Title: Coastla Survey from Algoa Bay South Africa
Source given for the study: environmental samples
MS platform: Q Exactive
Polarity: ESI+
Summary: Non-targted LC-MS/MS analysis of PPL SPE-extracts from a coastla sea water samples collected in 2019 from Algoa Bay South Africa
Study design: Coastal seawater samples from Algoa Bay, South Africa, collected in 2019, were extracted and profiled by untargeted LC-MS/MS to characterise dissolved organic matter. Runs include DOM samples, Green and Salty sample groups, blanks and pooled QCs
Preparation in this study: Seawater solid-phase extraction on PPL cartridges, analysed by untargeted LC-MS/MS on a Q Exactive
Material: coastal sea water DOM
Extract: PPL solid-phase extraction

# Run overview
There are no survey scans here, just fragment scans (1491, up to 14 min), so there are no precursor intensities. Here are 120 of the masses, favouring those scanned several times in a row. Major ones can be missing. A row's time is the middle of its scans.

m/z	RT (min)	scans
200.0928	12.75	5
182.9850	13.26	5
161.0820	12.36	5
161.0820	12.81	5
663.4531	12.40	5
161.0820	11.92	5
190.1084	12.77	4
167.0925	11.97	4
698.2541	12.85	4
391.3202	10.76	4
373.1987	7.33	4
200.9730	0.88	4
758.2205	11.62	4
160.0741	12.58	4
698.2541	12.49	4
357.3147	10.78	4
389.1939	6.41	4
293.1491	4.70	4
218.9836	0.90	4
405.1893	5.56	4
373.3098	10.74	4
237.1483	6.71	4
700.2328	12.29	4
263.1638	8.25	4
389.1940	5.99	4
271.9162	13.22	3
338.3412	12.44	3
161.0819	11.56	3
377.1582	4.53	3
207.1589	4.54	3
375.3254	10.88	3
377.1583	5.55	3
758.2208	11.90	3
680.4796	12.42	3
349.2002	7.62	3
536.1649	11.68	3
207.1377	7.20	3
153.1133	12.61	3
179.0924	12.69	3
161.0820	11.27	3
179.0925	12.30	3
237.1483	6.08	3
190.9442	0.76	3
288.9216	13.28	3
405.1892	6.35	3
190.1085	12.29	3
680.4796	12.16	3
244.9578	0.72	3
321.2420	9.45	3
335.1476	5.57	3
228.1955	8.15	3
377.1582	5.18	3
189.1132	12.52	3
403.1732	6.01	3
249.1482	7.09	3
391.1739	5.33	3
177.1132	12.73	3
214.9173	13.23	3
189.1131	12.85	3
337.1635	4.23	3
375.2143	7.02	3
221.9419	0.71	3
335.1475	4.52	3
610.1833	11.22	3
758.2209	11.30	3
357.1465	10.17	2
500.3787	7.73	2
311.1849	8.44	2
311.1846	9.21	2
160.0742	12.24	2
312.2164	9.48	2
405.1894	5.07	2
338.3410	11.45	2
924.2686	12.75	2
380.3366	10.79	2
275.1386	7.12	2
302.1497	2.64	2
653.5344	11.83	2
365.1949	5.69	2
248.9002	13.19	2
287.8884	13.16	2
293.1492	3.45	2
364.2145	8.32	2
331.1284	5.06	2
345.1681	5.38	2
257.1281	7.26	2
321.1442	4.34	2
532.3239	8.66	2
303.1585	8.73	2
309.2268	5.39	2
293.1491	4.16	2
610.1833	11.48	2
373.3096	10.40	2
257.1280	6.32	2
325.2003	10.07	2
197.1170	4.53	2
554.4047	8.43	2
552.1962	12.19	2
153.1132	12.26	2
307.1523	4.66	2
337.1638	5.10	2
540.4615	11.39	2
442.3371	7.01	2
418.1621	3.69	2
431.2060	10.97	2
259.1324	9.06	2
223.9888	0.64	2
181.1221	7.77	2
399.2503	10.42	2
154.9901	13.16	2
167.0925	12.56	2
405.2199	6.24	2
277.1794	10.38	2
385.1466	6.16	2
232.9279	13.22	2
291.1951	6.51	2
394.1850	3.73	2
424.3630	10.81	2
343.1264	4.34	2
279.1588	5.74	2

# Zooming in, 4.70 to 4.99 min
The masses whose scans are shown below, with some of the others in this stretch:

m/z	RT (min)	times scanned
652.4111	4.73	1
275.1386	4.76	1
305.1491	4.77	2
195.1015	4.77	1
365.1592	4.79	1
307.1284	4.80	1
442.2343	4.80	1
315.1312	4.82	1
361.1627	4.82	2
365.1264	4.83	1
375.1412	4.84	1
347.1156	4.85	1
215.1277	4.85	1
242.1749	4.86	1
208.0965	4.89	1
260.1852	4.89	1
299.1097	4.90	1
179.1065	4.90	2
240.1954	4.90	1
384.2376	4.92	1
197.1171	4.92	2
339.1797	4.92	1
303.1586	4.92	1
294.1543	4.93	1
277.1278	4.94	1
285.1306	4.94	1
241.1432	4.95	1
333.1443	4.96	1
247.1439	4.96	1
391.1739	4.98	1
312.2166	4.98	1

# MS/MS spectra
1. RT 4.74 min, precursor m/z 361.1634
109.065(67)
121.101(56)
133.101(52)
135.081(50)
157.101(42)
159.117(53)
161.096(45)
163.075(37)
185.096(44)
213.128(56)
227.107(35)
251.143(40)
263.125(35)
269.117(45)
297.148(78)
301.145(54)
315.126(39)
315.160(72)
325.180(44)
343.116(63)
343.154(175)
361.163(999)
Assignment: Ion formula probably C20H25O6+. Estimated probability 0.82.
Peak assignments: m/z 109.065 C7H9O+; m/z 135.081 C9H11O+; m/z 157.101 C12H13+; m/z 159.117 C12H15+; m/z 161.096 C11H13O+; m/z 163.075 C10H11O2+ (loss of C10H14O4); m/z 185.096 C13H13O+ (loss of C7H12O5); m/z 213.128 C15H17O+ (loss of C5H8O5); m/z 227.107 C15H15O2+ (loss of C5H10O4); m/z 251.143 C18H19O+ (loss of C2H6O5); m/z 301.145 C18H21O4+ (loss of C2H4O2); m/z 315.160 C19H23O4+ (loss of CH2O2); m/z 343.154 C20H23O5+ (loss of H2O); m/z 361.163 C20H25O6+ precursor

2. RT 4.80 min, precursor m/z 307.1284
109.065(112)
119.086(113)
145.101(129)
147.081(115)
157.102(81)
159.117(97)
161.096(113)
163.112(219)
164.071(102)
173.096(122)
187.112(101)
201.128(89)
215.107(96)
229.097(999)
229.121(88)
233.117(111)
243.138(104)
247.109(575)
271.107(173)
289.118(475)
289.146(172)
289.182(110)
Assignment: C15H19N2O5+; most likely C15H18N2O5 as [M+H]+. No structure assigned. Estimated probability 0.78.
Peak assignments: m/z 109.065 C7H9O+ (loss of C8H10N2O4); m/z 119.086 C9H11+ (loss of C6H8N2O5); m/z 147.081 C10H11O+ (loss of C5H8N2O4); m/z 157.102 C12H13+ (loss of C3H6N2O5); m/z 159.117 C12H15+ (loss of C3H4N2O5); m/z 161.096 C11H13O+ (loss of C4H6N2O4); m/z 163.112 C11H15O+ (loss of C4H4N2O4); m/z 164.071 C9H10NO2+ (loss of C6H9NO3); m/z 173.096 C12H13O+ (loss of C3H6N2O4); m/z 187.112 C13H15O+ (loss of C2H4N2O4); m/z 201.128 C14H17O+ (loss of CH2N2O4); m/z 215.107 C14H15O2+ (loss of CH4N2O3); m/z 229.097 C13H13N2O2+ (loss of C2H6O3); m/z 233.117 C14H17O3+ (loss of CH2N2O2); m/z 247.109 C13H15N2O3+ (loss of C2H4O2)

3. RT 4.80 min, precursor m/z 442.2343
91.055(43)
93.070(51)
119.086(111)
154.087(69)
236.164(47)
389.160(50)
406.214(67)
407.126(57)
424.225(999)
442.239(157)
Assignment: Candidate ion formulas, none certain: C22H37NO6P+ 0.67; C24H32N3O5+ 0.12. If right, neutral C22H36NO6P, [M+H]+. Assuming C22H37NO6P+: assigned ions: 424.225 C22H35NO5P+, 406.214 C22H33NO4P+, 236.164 C14H22NO2+, 154.087 C8H12NO2+, 119.086 C9H11+, 93.070 C7H9+, 91.055 C7H7+. Losses from the precursor: H2O to 424.225.

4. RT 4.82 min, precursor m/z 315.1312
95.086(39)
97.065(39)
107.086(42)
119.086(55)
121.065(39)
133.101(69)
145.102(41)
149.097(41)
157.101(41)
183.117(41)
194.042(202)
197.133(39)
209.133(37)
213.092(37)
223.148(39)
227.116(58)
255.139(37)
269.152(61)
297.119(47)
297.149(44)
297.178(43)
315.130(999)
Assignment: Candidate ion formulas, none certain: C10H24N2O7P+ 0.11. Fragments with one fitting formula: 157.101 C12H13+, 149.097 C10H13O+, 121.065 C8H9O+, 119.086 C9H11+, 107.086 C8H11+, 97.065 C6H9O+, 95.086 C7H11+.

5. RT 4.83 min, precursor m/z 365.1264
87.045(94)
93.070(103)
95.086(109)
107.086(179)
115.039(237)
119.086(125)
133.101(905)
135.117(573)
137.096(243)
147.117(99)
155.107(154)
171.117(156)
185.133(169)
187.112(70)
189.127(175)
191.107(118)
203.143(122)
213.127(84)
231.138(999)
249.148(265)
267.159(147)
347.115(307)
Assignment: C15H25O8S+; most likely C15H24O8S as [M+H]+. No structure assigned. This ion alone may not settle the call. Estimated probability 0.75.
Peak assignments: m/z 87.045 C4H7O2+; m/z 93.070 C7H9+; m/z 95.086 C7H11+; m/z 107.086 C8H11+; m/z 115.039 C5H7O3+; m/z 119.086 C9H11+; m/z 135.117 C10H15+; m/z 137.096 C9H13O+; m/z 147.117 C11H15+; m/z 155.107 C9H15O2+; m/z 171.117 C13H15+; m/z 185.133 C14H17+; m/z 187.112 C13H15O+; m/z 189.127 C13H17O+; m/z 191.107 C12H15O2+; m/z 203.143 C14H19O+; m/z 267.159 C15H23O4+ (loss of H2O4S)

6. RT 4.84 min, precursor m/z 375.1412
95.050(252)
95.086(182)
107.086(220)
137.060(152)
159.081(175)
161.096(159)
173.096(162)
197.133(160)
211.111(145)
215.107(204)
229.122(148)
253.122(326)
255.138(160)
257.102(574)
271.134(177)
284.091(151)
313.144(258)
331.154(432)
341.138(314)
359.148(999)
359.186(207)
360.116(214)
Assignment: Fragments with one fitting formula: 107.086 C8H11+, 95.086 C7H11+, 95.050 C6H7O+.

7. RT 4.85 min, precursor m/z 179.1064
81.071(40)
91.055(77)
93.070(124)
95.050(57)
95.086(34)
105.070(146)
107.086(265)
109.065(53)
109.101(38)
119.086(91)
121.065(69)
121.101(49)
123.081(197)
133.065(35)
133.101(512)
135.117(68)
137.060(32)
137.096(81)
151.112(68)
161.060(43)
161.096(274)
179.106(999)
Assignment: Ion formula C11H15O2+; adduct and structure open. Estimated probability 1.00.
Peak assignments: m/z 81.071 C6H9+ (loss of C5H6O2); m/z 91.055 C7H7+ (loss of C4H8O2); m/z 93.070 C7H9+ (loss of C4H6O2); m/z 95.050 C6H7O+ (loss of C5H8O); m/z 95.086 C7H11+ (loss of C4H4O2); m/z 105.070 C8H9+ (loss of C3H6O2); m/z 107.086 C8H11+ (loss of C3H4O2); m/z 109.065 C7H9O+ (loss of C4H6O); m/z 109.101 C8H13+ (loss of C3H2O2); m/z 119.086 C9H11+ (loss of C2H4O2); m/z 121.065 C8H9O+ (loss of C3H6O); m/z 123.081 C8H11O+ (loss of C3H4O); m/z 133.065 C9H9O+ (loss of C2H6O); m/z 135.117 C10H15+ (loss of CO2); m/z 137.060 C8H9O2+ (loss of C3H6); m/z 137.096 C9H13O+ (loss of C2H2O); m/z 151.112 C10H15O+ (loss of CO); m/z 161.096 C11H13O+ (loss of H2O); m/z 179.106 C11H15O2+ precursor

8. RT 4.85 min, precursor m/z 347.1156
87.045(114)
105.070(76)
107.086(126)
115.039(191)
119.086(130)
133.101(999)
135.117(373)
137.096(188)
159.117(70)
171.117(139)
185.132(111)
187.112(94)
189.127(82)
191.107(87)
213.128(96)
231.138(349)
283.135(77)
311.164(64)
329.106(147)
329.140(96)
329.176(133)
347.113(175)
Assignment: Comes out with scan 5, and the two masses fit one molecule, C15H24O8S, as [M+H]+ there and [M+H-H2O]+ here. Going by this scan only: Candidate ion formulas, none certain: C15H23O7S+ 0.44; C18H20ClN2O3+ 0.38. Losses from the precursor: H2O to 329.106. Fragments with one fitting formula: 171.117 C13H15+, 159.117 C12H15+, 137.096 C9H13O+, 135.117 C10H15+, 119.086 C9H11+, 115.039 C5H7O3+, 107.086 C8H11+, 105.070 C8H9+.

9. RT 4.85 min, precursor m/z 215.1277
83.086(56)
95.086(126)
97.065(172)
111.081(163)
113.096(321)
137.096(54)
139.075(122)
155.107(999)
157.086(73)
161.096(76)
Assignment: Ion formula C11H19O4+; adduct and structure open. Estimated probability 1.00.
Peak assignments: m/z 83.086 C6H11+ (loss of C5H8O4); m/z 95.086 C7H11+ (loss of C4H8O4); m/z 97.065 C6H9O+ (loss of C5H10O3); m/z 111.081 C7H11O+ (loss of C4H8O3); m/z 113.096 C7H13O+ (loss of C4H6O3); m/z 137.096 C9H13O+ (loss of C2H6O3); m/z 139.075 C8H11O2+ (loss of C3H8O2); m/z 155.107 C9H15O2+ (loss of C2H4O2); m/z 157.086 C8H13O3+ (loss of C3H6O); m/z 161.096 C11H13O+ (loss of 3 H2O)

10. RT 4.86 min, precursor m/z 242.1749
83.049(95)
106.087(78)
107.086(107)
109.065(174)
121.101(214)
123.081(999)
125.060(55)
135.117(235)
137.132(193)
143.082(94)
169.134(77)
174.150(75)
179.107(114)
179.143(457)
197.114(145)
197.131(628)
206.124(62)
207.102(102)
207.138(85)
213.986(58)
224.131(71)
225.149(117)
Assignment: C13H24NO3+; most likely C13H20O3 as [M+NH4]+. No structure assigned. Estimated probability 0.91.
Peak assignments: m/z 83.049 C5H7O+ (loss of C8H17NO2); m/z 107.086 C8H11+ (loss of C5H13NO3); m/z 109.065 C7H9O+ (loss of C6H15NO2); m/z 123.081 C8H11O+ (loss of C5H13NO2); m/z 125.060 C7H9O2+ (loss of C6H15NO); m/z 135.117 C10H15+ (loss of C3H9NO3); m/z 137.132 C10H17+ (loss of C3H7NO3); m/z 174.150 C9H20NO2+ (loss of C4H4O); m/z 179.107 C11H15O2+; m/z 179.143 C12H19O+ (loss of CH5NO2); m/z 207.138 C13H19O2+ (loss of H2O + NH3); m/z 225.149 C13H21O3+ (loss of NH3)

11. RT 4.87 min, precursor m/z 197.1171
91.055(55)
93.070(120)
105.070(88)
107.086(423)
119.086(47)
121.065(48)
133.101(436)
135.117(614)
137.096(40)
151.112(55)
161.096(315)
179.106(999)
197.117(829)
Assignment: C11H16O3, seen as [M+H]+. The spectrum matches Loliolide, CC1(C)CC(O)CC2(C)OC(=O)C=C12 (MSI level 2).
Peak assignments: m/z 91.055 C7H7+ (loss of C4H10O3); m/z 93.070 C7H9+ (loss of C4H8O3); m/z 105.070 C8H9+ (loss of C3H8O3); m/z 107.086 C8H11+ (loss of C3H6O3); m/z 119.086 C9H11+ (loss of C2H6O3); m/z 121.065 C8H9O+ (loss of C3H8O2); m/z 135.117 C10H15+ (loss of CH2O3); m/z 137.096 C9H13O+ (loss of C2H4O2); m/z 151.112 C10H15O+ (loss of CH2O2); m/z 161.096 C11H13O+ (loss of 2 H2O); m/z 179.106 C11H15O2+ (loss of H2O); m/z 197.117 C11H17O3+ precursor

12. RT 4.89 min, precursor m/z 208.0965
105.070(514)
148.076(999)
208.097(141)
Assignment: C11H14NO3+; most likely C11H13NO3 as [M+H]+. No structure assigned. Estimated probability 0.91.
Peak assignments: m/z 105.070 C8H9+ (loss of C3H5NO3); m/z 148.076 C9H10NO+ (loss of C2H4O2); m/z 208.097 C11H14NO3+ precursor
Ranked candidates for C11H13NO3 [M+H]+: 22% methyl 2-oxo-2-(2-phenylethylamino)acetate, COC(=O)C(=O)NCCc1ccccc1; 14% 3-oxo-3-(2-phenylethylamino)propanoic acid, O=C(O)CC(=O)NCCc1ccccc1 (in silico); 64% none of these

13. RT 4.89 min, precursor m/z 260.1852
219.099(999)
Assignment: Ion formula C13H26NO4+; adduct and structure open. This ion alone may not settle the call. Much of the strong signal is not assigned to this ion.

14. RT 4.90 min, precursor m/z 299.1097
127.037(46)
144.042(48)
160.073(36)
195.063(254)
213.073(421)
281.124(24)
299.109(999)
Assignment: Tentatively 3R-[3R-(3R-Hydroxybutyryloxy)-butyryloxy)buteric acid, CC(O)CC(=O)OC(C)CC(=O)OC(C)CC(=O)O (C12H20O7, [M+Na]+). Estimated probability 0.68.
Peak assignments: m/z 127.037 C4H8NaO3+ (loss of C8H12O4); m/z 195.063 C8H12NaO4+ (loss of C4H8O3); m/z 213.073 C8H14NaO5+ (loss of C4H6O2); m/z 299.109 C12H20NaO7+ precursor
Ranked candidates for C12H20O7 [M+Na]+: 68% 3R-[3R-(3R-Hydroxybutyryloxy)-butyryloxy)buteric acid, CC(O)CC(=O)OC(C)CC(=O)OC(C)CC(=O)O; 32% none of these

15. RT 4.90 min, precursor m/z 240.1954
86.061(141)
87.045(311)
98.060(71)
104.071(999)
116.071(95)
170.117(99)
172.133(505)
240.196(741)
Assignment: Ion formula C14H26NO2+; adduct and structure open. Estimated probability 1.00.
Peak assignments: m/z 86.061 C4H8NO+ (loss of C10H18O); m/z 87.045 C4H7O2+ (loss of C10H19N); m/z 98.060 C5H8NO+ (loss of C9H18O); m/z 104.071 C4H10NO2+ (loss of C10H16); m/z 116.071 C5H10NO2+ (loss of C9H16); m/z 170.117 C9H16NO2+ (loss of C5H10); m/z 172.133 C9H18NO2+ (loss of C5H8); m/z 240.196 C14H26NO2+ precursor

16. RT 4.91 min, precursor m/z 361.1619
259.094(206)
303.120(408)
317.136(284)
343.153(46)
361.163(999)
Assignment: C18H26NaO6+; most likely C18H26O6 as [M+Na]+. No structure assigned. This ion alone may not settle the call. Estimated probability 0.85.
Peak assignments: m/z 259.094 C13H16NaO4+ (loss of C5H10O2); m/z 303.120 C15H20NaO5+ (loss of C3H6O); m/z 317.136 C16H22NaO5+ (loss of C2H4O); m/z 361.163 C18H26NaO6+ precursor

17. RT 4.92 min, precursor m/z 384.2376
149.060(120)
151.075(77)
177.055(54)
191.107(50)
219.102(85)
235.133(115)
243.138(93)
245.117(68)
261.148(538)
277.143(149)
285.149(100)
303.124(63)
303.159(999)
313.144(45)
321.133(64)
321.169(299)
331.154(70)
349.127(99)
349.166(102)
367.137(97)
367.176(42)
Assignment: Ion formula probably C20H34NO6+. Estimated probability 0.60.
Peak assignments: m/z 149.060 C9H9O2+; m/z 151.075 C9H11O2+; m/z 177.055 C10H9O3+; m/z 191.107 C12H15O2+ (loss of C8H19NO4); m/z 235.133 C14H19O3+ (loss of C6H15NO3); m/z 285.149 C18H21O3+; m/z 303.159 C18H23O4+

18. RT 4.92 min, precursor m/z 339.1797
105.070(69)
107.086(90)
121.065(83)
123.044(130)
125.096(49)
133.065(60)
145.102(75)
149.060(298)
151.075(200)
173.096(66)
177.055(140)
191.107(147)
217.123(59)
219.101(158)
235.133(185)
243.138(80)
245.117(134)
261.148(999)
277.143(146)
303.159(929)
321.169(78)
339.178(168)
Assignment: C18H27O6+; most likely C18H26O6 as [M+H]+. No structure assigned. Estimated probability 0.91.
Peak assignments: m/z 105.070 C8H9+; m/z 107.086 C8H11+; m/z 121.065 C8H9O+; m/z 123.044 C7H7O2+; m/z 125.096 C8H13O+; m/z 133.065 C9H9O+; m/z 149.060 C9H9O2+ (loss of C9H18O4); m/z 151.075 C9H11O2+ (loss of C9H16O4); m/z 173.096 C12H13O+ (loss of C6H14O5); m/z 177.055 C10H9O3+ (loss of C8H18O3); m/z 191.107 C12H15O2+ (loss of C6H12O4); m/z 217.123 C14H17O2+ (loss of C4H10O4); m/z 219.101 C13H15O3+ (loss of C5H12O3); m/z 235.133 C14H19O3+ (loss of C4H8O3); m/z 243.138 C16H19O2+; m/z 245.117 C15H17O3+; m/z 261.148 C16H21O3+ (loss of C2H6O3); m/z 277.143 C16H21O4+ (loss of C2H6O2); m/z 303.159 C18H23O4+ (loss of 2 H2O); m/z 321.169 C18H25O5+ (loss of H2O); m/z 339.178 C18H27O6+ precursor

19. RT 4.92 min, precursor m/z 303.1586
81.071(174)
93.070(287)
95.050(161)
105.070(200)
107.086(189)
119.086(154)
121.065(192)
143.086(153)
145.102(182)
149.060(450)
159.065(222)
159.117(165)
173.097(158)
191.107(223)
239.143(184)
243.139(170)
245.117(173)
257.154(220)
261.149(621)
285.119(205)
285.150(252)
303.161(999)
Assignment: Appears at about the same time as scan 18, and the two masses fit one molecule, C18H26O6, as [M+H]+ there and [M+H-2H2O]+ here. So this ion is probably C18H23O4+.
Peak assignments: m/z 81.071 C6H9+; m/z 93.070 C7H9+; m/z 95.050 C6H7O+; m/z 105.070 C8H9+ (loss of C10H14O4); m/z 107.086 C8H11+ (loss of C10H12O4); m/z 119.086 C9H11+ (loss of C9H12O4); m/z 121.065 C8H9O+ (loss of C10H14O3); m/z 143.086 C11H11+ (loss of C7H12O4); m/z 149.060 C9H9O2+ (loss of C9H14O2); m/z 159.065 C7H11O4+ (loss of C11H12); m/z 159.117 C12H15+ (loss of C6H8O4); m/z 173.097 C12H13O+ (loss of C6H10O3); m/z 191.107 C12H15O2+ (loss of C6H8O2); m/z 239.143 C17H19O+ (loss of CH2O2 + H2O); m/z 243.139 C16H19O2+ (loss of C2H4O2); m/z 245.117 C15H17O3+ (loss of C3H6O); m/z 257.154 C17H21O2+ (loss of CH2O2); m/z 261.149 C16H21O3+ (loss of C2H2O); m/z 303.161 C18H23O4+ precursor

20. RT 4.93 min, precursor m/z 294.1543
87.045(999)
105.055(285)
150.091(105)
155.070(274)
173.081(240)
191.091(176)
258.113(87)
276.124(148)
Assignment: Elutes with scan 14, and together they fit one molecule, C12H20O7, as [M+Na]+ there and [M+NH4]+ here. Tentatively 3R-[3R-(3R-Hydroxybutyryloxy)-butyryloxy)buteric acid, CC(O)CC(=O)OC(C)CC(=O)OC(C)CC(=O)O (C12H20O7, [M+NH4]+). Estimated probability 0.69.
Peak assignments: m/z 87.045 C4H7O2+; m/z 105.055 C4H9O3+ (loss of C8H15NO4); m/z 150.091 C9H12NO+; m/z 155.070 C8H11O3+; m/z 173.081 C8H13O4+ (loss of C4H11NO3); m/z 191.091 C8H15O5+ (loss of C4H9NO2)
Ranked candidates for C12H20O7 [M+NH4]+: 69% 3R-[3R-(3R-Hydroxybutyryloxy)-butyryloxy)buteric acid, CC(O)CC(=O)OC(C)CC(=O)OC(C)CC(=O)O; 31% none of these

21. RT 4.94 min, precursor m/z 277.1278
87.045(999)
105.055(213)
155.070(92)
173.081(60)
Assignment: Appears at about the same time as scan 14, and together they fit one molecule, C12H20O7, as [M+Na]+ there and [M+H]+ here. That would make the ion C12H21O7+.
Peak assignments: m/z 87.045 C4H7O2+ (loss of C8H14O5); m/z 105.055 C4H9O3+ (loss of C8H12O4); m/z 155.070 C8H11O3+ (loss of C4H10O4); m/z 173.081 C8H13O4+ (loss of C4H8O3)
Ranked candidates: 43% 3R-[3R-(3R-Hydroxybutyryloxy)-butyryloxy)buteric acid, CC(O)CC(=O)OC(C)CC(=O)OC(C)CC(=O)O as [M+H]+; 4% CC(O)CC(=O)OCC(O)C(O)COC(=O)CC(C)O as [M+H-H2O]+; 53% none of these

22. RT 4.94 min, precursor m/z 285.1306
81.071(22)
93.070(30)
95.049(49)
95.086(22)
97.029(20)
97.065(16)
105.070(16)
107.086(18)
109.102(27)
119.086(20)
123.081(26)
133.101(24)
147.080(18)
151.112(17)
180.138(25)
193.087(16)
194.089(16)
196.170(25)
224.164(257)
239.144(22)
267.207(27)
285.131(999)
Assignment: Fragments with one fitting formula: 147.080 C10H11O+, 123.081 C8H11O+, 119.086 C9H11+, 109.102 C8H13+, 107.086 C8H11+, 105.070 C8H9+, 97.065 C6H9O+, 95.086 C7H11+, 95.049 C6H7O+, 93.070 C7H9+.

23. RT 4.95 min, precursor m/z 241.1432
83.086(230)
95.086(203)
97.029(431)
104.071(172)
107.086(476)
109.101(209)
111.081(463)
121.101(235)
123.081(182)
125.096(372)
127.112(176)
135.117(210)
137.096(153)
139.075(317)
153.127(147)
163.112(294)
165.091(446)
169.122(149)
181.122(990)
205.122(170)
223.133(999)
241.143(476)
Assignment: C13H21O4+; most likely C13H20O4 as [M+H]+. No structure assigned. Estimated probability 0.94.
Peak assignments: m/z 83.086 C6H11+ (loss of C7H10O4); m/z 95.086 C7H11+ (loss of C6H10O4); m/z 97.029 C5H5O2+ (loss of C8H16O2); m/z 107.086 C8H11+ (loss of C5H10O4); m/z 109.101 C8H13+ (loss of C5H8O4); m/z 111.081 C7H11O+ (loss of C6H10O3); m/z 123.081 C8H11O+ (loss of C5H10O3); m/z 125.096 C8H13O+ (loss of C5H8O3); m/z 127.112 C8H15O+ (loss of C5H6O3); m/z 135.117 C10H15+ (loss of C3H6O4); m/z 137.096 C9H13O+ (loss of C4H8O3); m/z 139.075 C8H11O2+ (loss of C5H10O2); m/z 153.127 C10H17O+ (loss of C3H4O3); m/z 163.112 C11H15O+ (loss of C2H6O3); m/z 165.091 C10H13O2+ (loss of C3H8O2); m/z 169.122 C10H17O2+ (loss of C3H4O2); m/z 181.122 C11H17O2+ (loss of C2H4O2); m/z 205.122 C13H17O2+ (loss of 2 H2O); m/z 223.133 C13H19O3+ (loss of H2O); m/z 241.143 C13H21O4+ precursor

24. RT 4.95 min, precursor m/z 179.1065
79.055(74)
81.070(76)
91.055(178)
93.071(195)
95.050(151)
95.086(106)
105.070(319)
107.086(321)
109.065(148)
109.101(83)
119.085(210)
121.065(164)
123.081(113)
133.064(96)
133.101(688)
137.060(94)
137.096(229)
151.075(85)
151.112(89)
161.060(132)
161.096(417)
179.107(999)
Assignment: Elutes with scan 11, and the two masses fit one molecule, C11H16O3, as [M+H]+ there and [M+H-H2O]+ here. That would make the ion C11H15O2+.
Peak assignments: m/z 79.055 C6H7+ (loss of C5H8O2); m/z 81.070 C6H9+ (loss of C5H6O2); m/z 91.055 C7H7+ (loss of C4H8O2); m/z 93.071 C7H9+ (loss of C4H6O2); m/z 95.050 C6H7O+ (loss of C5H8O); m/z 95.086 C7H11+ (loss of C4H4O2); m/z 105.070 C8H9+ (loss of C3H6O2); m/z 107.086 C8H11+ (loss of C3H4O2); m/z 109.065 C7H9O+ (loss of C4H6O); m/z 109.101 C8H13+ (loss of C3H2O2); m/z 119.085 C9H11+ (loss of C2H4O2); m/z 121.065 C8H9O+ (loss of C3H6O); m/z 123.081 C8H11O+ (loss of C3H4O); m/z 133.064 C9H9O+ (loss of C2H6O); m/z 137.060 C8H9O2+ (loss of C3H6); m/z 137.096 C9H13O+ (loss of C2H2O); m/z 151.075 C9H11O2+ (loss of C2H4); m/z 151.112 C10H15O+ (loss of CO); m/z 161.096 C11H13O+ (loss of H2O); m/z 179.107 C11H15O2+ precursor

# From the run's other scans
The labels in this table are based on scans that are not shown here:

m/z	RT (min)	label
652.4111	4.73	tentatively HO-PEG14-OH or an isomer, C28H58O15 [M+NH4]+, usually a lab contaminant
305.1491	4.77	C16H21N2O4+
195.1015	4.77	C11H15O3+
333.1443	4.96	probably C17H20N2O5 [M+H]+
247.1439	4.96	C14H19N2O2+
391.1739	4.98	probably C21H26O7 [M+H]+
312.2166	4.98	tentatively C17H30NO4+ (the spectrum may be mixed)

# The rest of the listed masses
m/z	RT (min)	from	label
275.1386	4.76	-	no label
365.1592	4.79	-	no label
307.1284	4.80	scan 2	probably C15H18N2O5 [M+H]+
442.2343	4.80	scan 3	no label
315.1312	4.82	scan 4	no label
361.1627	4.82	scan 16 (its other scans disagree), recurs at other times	probably C18H26O6 [M+Na]+ (perhaps background, or a peak's tail)
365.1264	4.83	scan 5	probably C15H24O8S [M+H]+
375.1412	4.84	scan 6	no label
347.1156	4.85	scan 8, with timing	probably [M+H-H2O]+ of the molecule that gives 365.1264 (C15H24O8S)
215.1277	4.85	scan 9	C11H19O4+
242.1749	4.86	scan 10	probably C13H20O3 [M+NH4]+
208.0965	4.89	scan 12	probably C11H13NO3 [M+H]+
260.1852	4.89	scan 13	probably C13H26NO4+ (the spectrum may be mixed)
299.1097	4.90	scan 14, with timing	probably [M+Na]+ of the molecule that gives 294.1543 (C12H20O7)
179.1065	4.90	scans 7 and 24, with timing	probably [M+H-H2O]+ of the molecule that gives 197.1171 (putatively Loliolide)
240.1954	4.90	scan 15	C14H26NO2+
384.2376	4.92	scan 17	tentatively C20H34NO6+
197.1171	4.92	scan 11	putatively Loliolide, C11H16O3 [M+H]+
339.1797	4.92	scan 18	probably C18H26O6 [M+H]+
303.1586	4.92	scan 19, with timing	probably [M+H-2H2O]+ of the molecule that gives 339.1797 (C18H26O6)
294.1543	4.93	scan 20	tentatively 3R-[3R-(3R-Hydroxybutyryloxy)-butyryloxy)buteric acid, C12H20O7 [M+NH4]+
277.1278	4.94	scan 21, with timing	probably [M+H]+ of the molecule that gives 294.1543 (C12H20O7)
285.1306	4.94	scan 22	no label
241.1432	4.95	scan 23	probably C13H20O4 [M+H]+

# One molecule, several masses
- At 4.83 min, 2 masses probably come from one molecule, C15H24O8S: 365.1264 [M+H]+ and 347.1156 [M+H-H2O]+.
- At 4.92 min, 2 masses probably come from one molecule, putatively Loliolide (C11H16O3): 197.1171 [M+H]+ and 179.1065 [M+H-H2O]+.
- At 4.92 min, 2 masses probably come from one molecule, C18H26O6: 339.1797 [M+H]+ and 303.1586 [M+H-2H2O]+.
- At 4.93 min, 3 masses probably come from one molecule, tentatively 3R-[3R-(3R-Hydroxybutyryloxy)-butyryloxy)buteric acid (C12H20O7): 294.1543 [M+NH4]+, 277.1278 [M+H]+ and 299.1097 [M+Na]+.